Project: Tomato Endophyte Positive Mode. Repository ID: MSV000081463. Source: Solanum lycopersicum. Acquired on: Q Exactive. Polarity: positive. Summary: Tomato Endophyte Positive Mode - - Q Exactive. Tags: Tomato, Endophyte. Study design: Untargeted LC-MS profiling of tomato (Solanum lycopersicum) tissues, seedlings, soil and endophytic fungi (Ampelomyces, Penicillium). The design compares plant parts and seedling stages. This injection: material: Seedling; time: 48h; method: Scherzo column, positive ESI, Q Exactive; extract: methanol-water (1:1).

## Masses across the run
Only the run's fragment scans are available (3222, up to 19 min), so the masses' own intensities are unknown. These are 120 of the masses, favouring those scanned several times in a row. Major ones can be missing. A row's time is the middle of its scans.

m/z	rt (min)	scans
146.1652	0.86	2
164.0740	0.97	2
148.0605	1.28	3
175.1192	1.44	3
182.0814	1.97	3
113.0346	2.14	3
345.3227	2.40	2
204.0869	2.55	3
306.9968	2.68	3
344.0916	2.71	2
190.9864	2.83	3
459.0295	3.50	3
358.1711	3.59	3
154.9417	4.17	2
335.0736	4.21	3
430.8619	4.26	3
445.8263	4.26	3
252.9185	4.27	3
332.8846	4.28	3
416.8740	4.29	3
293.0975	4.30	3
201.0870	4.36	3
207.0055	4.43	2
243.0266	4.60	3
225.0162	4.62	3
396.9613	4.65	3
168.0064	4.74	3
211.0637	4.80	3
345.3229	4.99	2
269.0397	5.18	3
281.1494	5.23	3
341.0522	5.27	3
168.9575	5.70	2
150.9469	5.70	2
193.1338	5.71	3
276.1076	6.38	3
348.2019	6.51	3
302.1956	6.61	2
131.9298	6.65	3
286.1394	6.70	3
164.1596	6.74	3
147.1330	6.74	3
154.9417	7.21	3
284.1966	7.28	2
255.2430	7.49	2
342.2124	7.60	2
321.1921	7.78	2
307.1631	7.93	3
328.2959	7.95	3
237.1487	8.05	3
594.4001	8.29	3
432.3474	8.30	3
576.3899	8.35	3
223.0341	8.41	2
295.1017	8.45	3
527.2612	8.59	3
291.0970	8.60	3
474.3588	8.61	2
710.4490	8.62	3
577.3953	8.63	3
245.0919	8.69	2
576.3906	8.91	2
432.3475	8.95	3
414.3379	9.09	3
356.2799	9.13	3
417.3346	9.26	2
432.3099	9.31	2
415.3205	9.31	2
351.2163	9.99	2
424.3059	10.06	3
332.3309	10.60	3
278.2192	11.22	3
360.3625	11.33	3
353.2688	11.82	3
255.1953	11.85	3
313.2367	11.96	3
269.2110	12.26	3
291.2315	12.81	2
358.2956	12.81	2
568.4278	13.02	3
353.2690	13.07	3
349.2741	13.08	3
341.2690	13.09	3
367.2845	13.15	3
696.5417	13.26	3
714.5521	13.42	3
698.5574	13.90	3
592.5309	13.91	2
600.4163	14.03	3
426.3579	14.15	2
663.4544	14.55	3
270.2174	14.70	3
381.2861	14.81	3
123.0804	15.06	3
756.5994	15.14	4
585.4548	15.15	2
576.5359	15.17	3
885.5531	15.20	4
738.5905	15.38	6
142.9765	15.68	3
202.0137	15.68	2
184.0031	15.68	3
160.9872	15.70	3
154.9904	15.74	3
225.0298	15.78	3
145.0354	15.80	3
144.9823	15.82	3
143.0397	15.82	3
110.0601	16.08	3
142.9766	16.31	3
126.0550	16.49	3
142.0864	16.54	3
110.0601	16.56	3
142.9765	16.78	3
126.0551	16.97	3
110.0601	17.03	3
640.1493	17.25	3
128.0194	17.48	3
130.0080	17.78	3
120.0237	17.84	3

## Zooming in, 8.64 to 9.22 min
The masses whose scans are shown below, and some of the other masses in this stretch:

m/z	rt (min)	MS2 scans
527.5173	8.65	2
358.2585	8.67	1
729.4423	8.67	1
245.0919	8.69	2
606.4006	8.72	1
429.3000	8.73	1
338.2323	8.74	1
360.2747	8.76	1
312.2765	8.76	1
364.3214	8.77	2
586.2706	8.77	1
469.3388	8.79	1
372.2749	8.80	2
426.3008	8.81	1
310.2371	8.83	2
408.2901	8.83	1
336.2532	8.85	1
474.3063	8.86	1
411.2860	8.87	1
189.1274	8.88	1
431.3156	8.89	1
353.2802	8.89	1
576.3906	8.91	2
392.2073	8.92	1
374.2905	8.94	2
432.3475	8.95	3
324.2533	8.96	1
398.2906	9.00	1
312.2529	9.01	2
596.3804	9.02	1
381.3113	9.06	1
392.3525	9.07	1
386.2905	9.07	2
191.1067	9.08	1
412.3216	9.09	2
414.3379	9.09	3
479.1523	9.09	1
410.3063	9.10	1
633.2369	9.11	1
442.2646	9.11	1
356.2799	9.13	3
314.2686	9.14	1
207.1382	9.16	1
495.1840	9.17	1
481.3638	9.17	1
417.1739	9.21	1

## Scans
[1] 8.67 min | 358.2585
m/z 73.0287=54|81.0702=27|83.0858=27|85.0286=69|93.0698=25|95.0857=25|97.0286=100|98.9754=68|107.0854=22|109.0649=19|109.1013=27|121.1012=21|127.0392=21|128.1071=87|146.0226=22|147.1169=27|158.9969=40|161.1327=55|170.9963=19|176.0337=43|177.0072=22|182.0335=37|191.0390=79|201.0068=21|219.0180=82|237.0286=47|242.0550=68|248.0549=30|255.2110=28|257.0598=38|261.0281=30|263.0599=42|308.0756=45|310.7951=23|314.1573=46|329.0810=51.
Tentative composition C19H36NO5+.

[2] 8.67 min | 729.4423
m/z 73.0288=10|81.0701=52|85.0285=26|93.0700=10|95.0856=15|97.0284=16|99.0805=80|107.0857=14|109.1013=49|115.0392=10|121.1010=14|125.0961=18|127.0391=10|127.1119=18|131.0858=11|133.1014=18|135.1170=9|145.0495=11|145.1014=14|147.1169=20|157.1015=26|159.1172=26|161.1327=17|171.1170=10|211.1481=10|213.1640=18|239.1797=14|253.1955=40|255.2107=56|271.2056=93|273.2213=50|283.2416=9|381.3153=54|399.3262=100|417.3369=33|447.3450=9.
Ion formula C38H65O13+; adduct and structure open. Likely class: Steroids and steroid derivatives.
Peak formulas, by exact mass:
  73.0288 C3H5O2+
  81.0701 C6H9+
  85.0285 C4H5O2+
  93.0700 C7H9+
  95.0856 C7H11+
  97.0284 C5H5O2+
  99.0805 C6H11O+
  107.0857 C8H11+
  109.1013 C8H13+
  115.0392 C5H7O3+
  121.1010 C9H13+
  125.0961 C8H13O+
  127.0391 C6H7O3+
  127.1119 C8H15O+
  131.0858 C10H11+
  133.1014 C10H13+
  135.1170 C10H15+
  145.0495 C6H9O4+
  145.1014 C11H13+
  147.1169 C11H15+
  157.1015 C12H13+
  159.1172 C12H15+
  161.1327 C12H17+
  171.1170 C13H15+
  211.1481 C16H19+
  213.1640 C16H21+
  239.1797 C18H23+
  253.1955 C19H25+
  255.2107 C19H27+
  271.2056 C19H27O+
  273.2213 C19H29O+
  283.2416 C21H31+
  381.3153 C27H41O+
  399.3262 C27H43O2+
  417.3369 C27H45O3+
  447.3450 C28H47O4+

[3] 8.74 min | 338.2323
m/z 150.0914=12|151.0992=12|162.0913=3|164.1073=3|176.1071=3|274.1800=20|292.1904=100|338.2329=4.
Ion formula C19H32NO4+; adduct and structure open.
Peak formulas, by exact mass:
  150.0914 C9H12NO+
  151.0992 C9H13NO+•
  274.1800 C17H24NO2+
  292.1904 C17H26NO3+ (loss of C2H6O)
  338.2329 precursor

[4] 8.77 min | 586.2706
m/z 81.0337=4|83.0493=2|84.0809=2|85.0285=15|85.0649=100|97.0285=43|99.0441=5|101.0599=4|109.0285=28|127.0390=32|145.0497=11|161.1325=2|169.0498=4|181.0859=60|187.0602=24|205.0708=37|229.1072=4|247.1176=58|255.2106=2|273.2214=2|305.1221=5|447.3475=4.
Likely formula C24H40O15 ([M+NH4]+, ion C24H44NO15+).
Peak formulas, by exact mass:
  81.0337 C5H5O+
  85.0285 C4H5O2+
  85.0649 C5H9O+
  97.0285 C5H5O2+
  99.0441 C5H7O2+
  109.0285 C6H5O2+
  127.0390 C6H7O3+
  145.0497 C6H9O4+
  181.0859 C10H13O3+
  187.0602 C8H11O5+
  205.0708 C8H13O6+
  247.1176 C11H19O6+
  305.1221 C13H21O8+

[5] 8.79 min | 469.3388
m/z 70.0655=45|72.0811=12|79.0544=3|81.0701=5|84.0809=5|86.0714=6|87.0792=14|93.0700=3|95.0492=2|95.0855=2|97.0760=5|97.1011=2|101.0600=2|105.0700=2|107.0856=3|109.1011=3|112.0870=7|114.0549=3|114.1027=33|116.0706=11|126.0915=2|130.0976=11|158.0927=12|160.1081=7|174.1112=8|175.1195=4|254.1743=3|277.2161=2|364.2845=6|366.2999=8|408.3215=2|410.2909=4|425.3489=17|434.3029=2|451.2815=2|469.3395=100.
Ion formula C24H45N4O5+; adduct and structure open.
Peak formulas, by exact mass:
  70.0655 C4H8N+
  72.0811 C4H10N+
  79.0544 C6H7+
  81.0701 C6H9+
  84.0809 C5H10N+
  86.0714 C3H8N3+
  93.0700 C7H9+
  95.0492 C6H7O+
  95.0855 C7H11+
  97.0760 C5H9N2+
  97.1011 C7H13+
  101.0600 C5H9O2+
  105.0700 C8H9+
  107.0856 C8H11+
  109.1011 C8H13+
  112.0870 C5H10N3+
  114.0549 C5H8NO2+
  114.1027 C5H12N3+
  116.0706 C5H10NO2+
  126.0915 C7H12NO+
  130.0976 C5H12N3O+
  158.0927 C6H12N3O2+
  160.1081 C6H14N3O2+
  175.1195 C6H15N4O2+
  254.1743 C14H24NO3+
  277.2161 C18H29O2+
  364.2845 C22H38NO3+
  366.2999 C22H40NO3+
  408.3215 C23H42N3O3+ (loss of CH3NO2)
  410.2909 C23H40NO5+ (loss of CH5N3)
  425.3489 C23H45N4O3+ (loss of CO2)
  434.3029 C24H40N3O4+ (loss of H2O + NH3)
  469.3395 precursor

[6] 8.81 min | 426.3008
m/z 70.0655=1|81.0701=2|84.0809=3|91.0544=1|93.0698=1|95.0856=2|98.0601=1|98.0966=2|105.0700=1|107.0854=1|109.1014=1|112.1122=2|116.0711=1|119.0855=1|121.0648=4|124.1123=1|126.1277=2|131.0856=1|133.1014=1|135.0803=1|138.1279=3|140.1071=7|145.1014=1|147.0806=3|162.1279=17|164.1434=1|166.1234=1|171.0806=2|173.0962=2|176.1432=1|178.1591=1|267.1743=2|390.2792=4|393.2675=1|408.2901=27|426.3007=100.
Ion formula C27H40NO3+; adduct and structure open.
Peak formulas, by exact mass:
  70.0655 C4H8N+
  81.0701 C6H9+
  84.0809 C5H10N+
  93.0698 C7H9+
  95.0856 C7H11+
  98.0966 C6H12N+
  107.0854 C8H11+
  112.1122 C7H14N+
  119.0855 C9H11+
  121.0648 C8H9O+
  124.1123 C8H14N+
  126.1277 C8H16N+
  138.1279 C9H16N+
  140.1071 C8H14NO+
  147.0806 C10H11O+
  162.1279 C11H16N+
  164.1434 C11H18N+
  166.1234 C10H16NO+
  171.0806 C12H11O+
  173.0962 C12H13O+
  267.1743 C19H23O+
  390.2792 C27H36NO+ (loss of 2 H2O)
  408.2901 C27H38NO2+ (loss of H2O)
  426.3007 precursor

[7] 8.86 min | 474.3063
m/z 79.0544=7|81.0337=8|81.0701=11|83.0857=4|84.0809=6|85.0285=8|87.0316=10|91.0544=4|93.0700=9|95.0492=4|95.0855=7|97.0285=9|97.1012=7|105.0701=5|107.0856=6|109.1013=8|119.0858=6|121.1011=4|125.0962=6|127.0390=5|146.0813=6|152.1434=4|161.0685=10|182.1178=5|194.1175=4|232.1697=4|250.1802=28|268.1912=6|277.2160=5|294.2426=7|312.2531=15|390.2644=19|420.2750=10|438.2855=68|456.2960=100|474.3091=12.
Ion formula C24H44NO8+; adduct and structure open.
Peak formulas, by exact mass:
  79.0544 C6H7+
  81.0337 C5H5O+
  81.0701 C6H9+
  83.0857 C6H11+
  84.0809 C5H10N+
  85.0285 C4H5O2+
  91.0544 C7H7+
  93.0700 C7H9+
  95.0492 C6H7O+
  95.0855 C7H11+
  97.0285 C5H5O2+
  97.1012 C7H13+
  105.0701 C8H9+
  107.0856 C8H11+
  109.1013 C8H13+
  119.0858 C9H11+
  121.1011 C9H13+
  125.0962 C8H13O+
  127.0390 C6H7O3+
  146.0813 C6H12NO3+
  152.1434 C10H18N+
  182.1178 C10H16NO2+
  194.1175 C11H16NO2+
  232.1697 C15H22NO+
  250.1802 C15H24NO2+
  268.1912 C15H26NO3+
  277.2160 C18H29O2+
  294.2426 C18H32NO2+
  312.2531 C18H34NO3+
  390.2644 C23H36NO4+
  420.2750 C24H38NO5+ (loss of 3 H2O)
  438.2855 C24H40NO6+ (loss of 2 H2O)
  456.2960 C24H42NO7+ (loss of H2O)
  474.3091 precursor

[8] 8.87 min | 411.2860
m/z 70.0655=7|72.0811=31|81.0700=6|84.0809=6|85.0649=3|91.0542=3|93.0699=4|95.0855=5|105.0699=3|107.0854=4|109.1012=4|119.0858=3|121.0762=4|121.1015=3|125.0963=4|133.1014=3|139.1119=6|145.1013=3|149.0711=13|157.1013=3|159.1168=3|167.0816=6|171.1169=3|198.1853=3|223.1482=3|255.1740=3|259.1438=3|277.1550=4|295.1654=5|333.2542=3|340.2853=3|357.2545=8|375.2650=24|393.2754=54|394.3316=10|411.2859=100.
Tentative composition C22H39N2O5+.
Peak formulas, by exact mass:
  70.0655 C4H8N+
  72.0811 C4H10N+
  81.0700 C6H9+
  84.0809 C5H10N+
  85.0649 C5H9O+
  91.0542 C7H7+
  93.0699 C7H9+
  95.0855 C7H11+
  105.0699 C8H9+
  107.0854 C8H11+
  109.1012 C8H13+
  119.0858 C9H11+
  121.0762 C7H9N2+
  121.1015 C9H13+
  125.0963 C8H13O+
  133.1014 C10H13+
  139.1119 C9H15O+
  145.1013 C11H13+
  149.0711 C8H9N2O+
  157.1013 C12H13+
  159.1168 C12H15+
  167.0816 C8H11N2O2+
  171.1169 C13H15+
  198.1853 C12H24NO+
  223.1482 C17H19+
  295.1654 C15H23N2O4+
  333.2542 C20H33N2O2+ (loss of C2H6O3)
  340.2853 C20H38NO3+ (loss of C2HNO2)
  357.2545 C22H33N2O2+ (loss of 3 H2O)
  375.2650 C22H35N2O3+ (loss of 2 H2O)
  393.2754 C22H37N2O4+ (loss of H2O)
  411.2859 precursor

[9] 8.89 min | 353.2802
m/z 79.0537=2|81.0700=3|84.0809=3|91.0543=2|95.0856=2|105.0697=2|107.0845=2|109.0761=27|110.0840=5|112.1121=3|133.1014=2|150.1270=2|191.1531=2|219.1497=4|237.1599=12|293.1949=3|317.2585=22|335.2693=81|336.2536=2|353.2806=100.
Ion formula C20H37N2O3+; adduct and structure open.
Peak formulas, by exact mass:
  84.0809 C5H10N+
  109.0761 C6H9N2+
  237.1599 C13H21N2O2+
  317.2585 C20H33N2O+ (loss of 2 H2O)
  335.2693 C20H35N2O2+ (loss of H2O)
  353.2806 precursor

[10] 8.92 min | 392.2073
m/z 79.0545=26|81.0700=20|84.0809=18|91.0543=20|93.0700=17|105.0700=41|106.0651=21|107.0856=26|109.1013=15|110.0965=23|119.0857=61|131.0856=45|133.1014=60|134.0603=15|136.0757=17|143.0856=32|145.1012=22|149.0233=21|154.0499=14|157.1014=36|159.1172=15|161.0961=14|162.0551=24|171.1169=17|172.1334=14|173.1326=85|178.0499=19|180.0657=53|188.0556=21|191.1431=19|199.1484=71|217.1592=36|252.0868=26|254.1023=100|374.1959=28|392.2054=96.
Likely formula C21H29NO6 ([M+H]+, ion C21H30NO6+).
Peak formulas, by exact mass:
  79.0545 C6H7+
  81.0700 C6H9+
  84.0809 C5H10N+
  91.0543 C7H7+
  93.0700 C7H9+
  105.0700 C8H9+
  106.0651 C7H8N+
  107.0856 C8H11+
  109.1013 C8H13+
  110.0965 C7H12N+
  119.0857 C9H11+
  131.0856 C10H11+
  133.1014 C10H13+
  134.0603 C8H8NO+
  136.0757 C8H10NO+
  143.0856 C11H11+
  145.1012 C11H13+
  149.0233 C8H5O3+
  154.0499 C7H8NO3+
  157.1014 C12H13+
  159.1172 C12H15+
  161.0961 C11H13O+
  162.0551 C9H8NO2+
  171.1169 C13H15+
  172.1334 C9H18NO2+
  173.1326 C13H17+
  178.0499 C9H8NO3+
  180.0657 C9H10NO3+
  188.0556 C7H10NO5+
  191.1431 C13H19O+
  199.1484 C15H19+
  217.1592 C15H21O+
  252.0868 C12H14NO5+
  254.1023 C12H16NO5+
  374.1959 C21H28NO5+ (loss of H2O)
  392.2054 precursor

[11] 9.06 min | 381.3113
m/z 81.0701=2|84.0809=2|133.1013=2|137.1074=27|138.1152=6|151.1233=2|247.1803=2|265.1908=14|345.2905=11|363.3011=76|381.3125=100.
Ion formula C22H41N2O3+; adduct and structure open.
Peak formulas, by exact mass:
  137.1074 C8H13N2+
  265.1908 C15H25N2O2+
  345.2905 C22H37N2O+ (loss of 2 H2O)
  363.3011 C22H39N2O2+ (loss of H2O)
  381.3125 precursor

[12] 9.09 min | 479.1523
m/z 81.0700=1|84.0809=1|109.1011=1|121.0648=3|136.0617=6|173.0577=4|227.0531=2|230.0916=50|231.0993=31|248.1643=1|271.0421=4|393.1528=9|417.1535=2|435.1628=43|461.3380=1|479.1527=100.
Likely formula C21H28O11 ([M+Na]+, ion C21H28NaO11+).
Peak formulas, by exact mass:
  121.0648 C8H9O+
  173.0577 C9H10NaO2+
  227.0531 C8H12NaO6+
  230.0916 C12H15NaO3+•
  231.0993 C12H16NaO3+
  271.0421 C9H12NaO8+
  393.1528 C18H26NaO8+ (loss of C3H2O3)
  435.1628 C20H28NaO9+ (loss of CO2)
  479.1527 precursor

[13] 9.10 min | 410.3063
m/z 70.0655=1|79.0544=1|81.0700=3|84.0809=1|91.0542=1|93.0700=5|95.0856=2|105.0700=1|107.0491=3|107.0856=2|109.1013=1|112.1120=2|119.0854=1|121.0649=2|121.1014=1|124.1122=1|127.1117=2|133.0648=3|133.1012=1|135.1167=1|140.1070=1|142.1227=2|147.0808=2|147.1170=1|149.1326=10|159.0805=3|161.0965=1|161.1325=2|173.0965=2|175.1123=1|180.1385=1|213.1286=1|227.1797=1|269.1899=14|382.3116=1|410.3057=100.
Tentative composition C27H40NO2+. Another ion of the same compound would help confirm this.
Peak formulas, by exact mass:
  70.0655 C4H8N+
  79.0544 C6H7+
  81.0700 C6H9+
  84.0809 C5H10N+
  91.0542 C7H7+
  93.0700 C7H9+
  95.0856 C7H11+
  105.0700 C8H9+
  107.0491 C7H7O+
  107.0856 C8H11+
  109.1013 C8H13+
  112.1120 C7H14N+
  119.0854 C9H11+
  121.0649 C8H9O+
  121.1014 C9H13+
  124.1122 C8H14N+
  127.1117 C8H15O+
  133.0648 C9H9O+
  133.1012 C10H13+
  135.1167 C10H15+
  140.1070 C8H14NO+
  142.1227 C8H16NO+
  147.0808 C10H11O+
  147.1170 C11H15+
  149.1326 C11H17+
  159.0805 C11H11O+
  161.0965 C11H13O+
  161.1325 C12H17+
  173.0965 C12H13O+
  175.1123 C12H15O+
  180.1385 C11H18NO+
  213.1286 C15H17O+
  227.1797 C17H23+
  269.1899 C19H25O+
  382.3116 C26H40NO+ (loss of CO)
  410.3057 precursor

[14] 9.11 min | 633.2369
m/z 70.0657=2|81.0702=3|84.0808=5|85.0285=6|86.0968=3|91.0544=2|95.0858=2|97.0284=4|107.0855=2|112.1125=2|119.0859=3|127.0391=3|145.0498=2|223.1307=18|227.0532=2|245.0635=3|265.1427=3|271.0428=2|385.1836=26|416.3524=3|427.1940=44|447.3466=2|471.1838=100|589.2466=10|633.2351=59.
Losses from the precursor: C6H10O5 to 471.1838. Fragments with one fitting formula: 85.0285 C4H5O2+, 84.0808 C5H10N+.

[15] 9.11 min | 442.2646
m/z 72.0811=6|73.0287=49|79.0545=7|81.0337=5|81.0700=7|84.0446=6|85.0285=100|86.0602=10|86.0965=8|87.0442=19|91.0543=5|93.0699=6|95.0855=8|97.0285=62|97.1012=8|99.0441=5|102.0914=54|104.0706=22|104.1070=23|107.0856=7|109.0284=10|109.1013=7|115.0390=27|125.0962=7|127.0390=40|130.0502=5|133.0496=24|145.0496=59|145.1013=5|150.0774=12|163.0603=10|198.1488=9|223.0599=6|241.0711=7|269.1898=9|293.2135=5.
Ion formula C19H40NO10+; adduct and structure open. Likely class: Fatty Acyls.
Peak formulas, by exact mass:
  73.0287 C3H5O2+
  79.0545 C6H7+
  81.0337 C5H5O+
  81.0700 C6H9+
  85.0285 C4H5O2+
  87.0442 C4H7O2+
  91.0543 C7H7+
  93.0699 C7H9+
  95.0855 C7H11+
  97.0285 C5H5O2+
  97.1012 C7H13+
  99.0441 C5H7O2+
  107.0856 C8H11+
  109.0284 C6H5O2+
  109.1013 C8H13+
  115.0390 C5H7O3+
  125.0962 C8H13O+
  127.0390 C6H7O3+
  133.0496 C5H9O4+
  145.0496 C6H9O4+
  145.1013 C11H13+
  163.0603 C6H11O5+
  198.1488 C11H20NO2+
  223.0599 C11H11O5+
  241.0711 C11H13O6+

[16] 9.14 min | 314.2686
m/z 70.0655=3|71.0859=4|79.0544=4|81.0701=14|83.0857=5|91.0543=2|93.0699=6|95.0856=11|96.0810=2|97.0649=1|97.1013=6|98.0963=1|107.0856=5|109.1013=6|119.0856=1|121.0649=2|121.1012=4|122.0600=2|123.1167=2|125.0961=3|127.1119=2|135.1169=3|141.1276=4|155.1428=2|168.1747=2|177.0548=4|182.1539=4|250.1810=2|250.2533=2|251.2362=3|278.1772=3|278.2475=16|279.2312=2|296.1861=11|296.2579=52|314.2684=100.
Ion formula C18H36NO3+; adduct and structure open.
Peak formulas, by exact mass:
  70.0655 C4H8N+
  71.0859 C5H11+
  79.0544 C6H7+
  81.0701 C6H9+
  83.0857 C6H11+
  93.0699 C7H9+
  95.0856 C7H11+
  96.0810 C6H10N+
  97.1013 C7H13+
  107.0856 C8H11+
  109.1013 C8H13+
  121.1012 C9H13+
  123.1167 C9H15+
  125.0961 C8H13O+
  135.1169 C10H15+
  141.1276 C9H17O+
  182.1539 C11H20NO+
  251.2362 C17H31O+ (loss of CH5NO2)
  278.2475 C18H32NO+ (loss of 2 H2O)
  296.2579 C18H34NO2+ (loss of H2O)
  314.2684 precursor

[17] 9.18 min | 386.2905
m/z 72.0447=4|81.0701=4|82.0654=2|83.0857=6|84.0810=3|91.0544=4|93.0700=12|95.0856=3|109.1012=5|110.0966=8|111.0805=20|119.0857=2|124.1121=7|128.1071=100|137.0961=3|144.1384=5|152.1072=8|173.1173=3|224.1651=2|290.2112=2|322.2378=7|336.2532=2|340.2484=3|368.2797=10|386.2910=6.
Likely formula C21H39NO5 ([M+H]+, ion C21H40NO5+).
Peak formulas, by exact mass:
  72.0447 C3H6NO+
  83.0857 C6H11+
  93.0700 C7H9+
  109.1012 C8H13+
  110.0966 C7H12N+
  111.0805 C7H11O+
  124.1121 C8H14N+
  128.1071 C7H14NO+
  144.1384 C8H18NO+
  152.1072 C9H14NO+
  322.2378 C19H32NO3+
  368.2797 C21H38NO4+ (loss of H2O)
  386.2910 precursor

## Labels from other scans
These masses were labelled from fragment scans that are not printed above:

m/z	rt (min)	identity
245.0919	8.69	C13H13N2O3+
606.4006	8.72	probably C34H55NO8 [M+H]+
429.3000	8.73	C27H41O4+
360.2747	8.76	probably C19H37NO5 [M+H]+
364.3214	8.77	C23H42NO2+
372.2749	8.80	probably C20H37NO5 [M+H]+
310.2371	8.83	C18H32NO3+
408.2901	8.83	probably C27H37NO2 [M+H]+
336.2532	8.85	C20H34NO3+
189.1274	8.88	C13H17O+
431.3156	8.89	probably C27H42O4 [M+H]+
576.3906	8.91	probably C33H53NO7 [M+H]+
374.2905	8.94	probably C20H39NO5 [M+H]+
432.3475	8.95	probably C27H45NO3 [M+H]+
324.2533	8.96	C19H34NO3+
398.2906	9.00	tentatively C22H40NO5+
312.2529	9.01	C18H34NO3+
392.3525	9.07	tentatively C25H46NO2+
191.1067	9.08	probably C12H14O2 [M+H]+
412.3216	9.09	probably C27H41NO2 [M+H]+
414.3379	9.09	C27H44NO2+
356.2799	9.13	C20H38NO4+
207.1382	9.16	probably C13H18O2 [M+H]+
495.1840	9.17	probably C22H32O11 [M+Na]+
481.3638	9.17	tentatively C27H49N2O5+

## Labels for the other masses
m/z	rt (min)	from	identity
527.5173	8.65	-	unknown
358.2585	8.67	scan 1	tentatively C19H36NO5+
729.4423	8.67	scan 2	C38H65O13+
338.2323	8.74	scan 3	C19H32NO4+
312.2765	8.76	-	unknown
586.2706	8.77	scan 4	probably C24H40O15 [M+NH4]+
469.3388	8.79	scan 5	C24H45N4O5+
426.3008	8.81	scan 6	C27H40NO3+
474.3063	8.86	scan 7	C24H44NO8+
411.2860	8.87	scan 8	tentatively C22H39N2O5+
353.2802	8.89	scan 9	C20H37N2O3+
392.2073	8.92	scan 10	probably C21H29NO6 [M+H]+
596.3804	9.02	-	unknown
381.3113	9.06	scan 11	C22H41N2O3+
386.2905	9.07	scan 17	probably C21H39NO5 [M+H]+
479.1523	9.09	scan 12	probably C21H28O11 [M+Na]+
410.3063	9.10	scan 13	tentatively C27H40NO2+
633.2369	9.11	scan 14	unknown
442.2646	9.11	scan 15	C19H40NO10+
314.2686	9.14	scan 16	C18H36NO3+
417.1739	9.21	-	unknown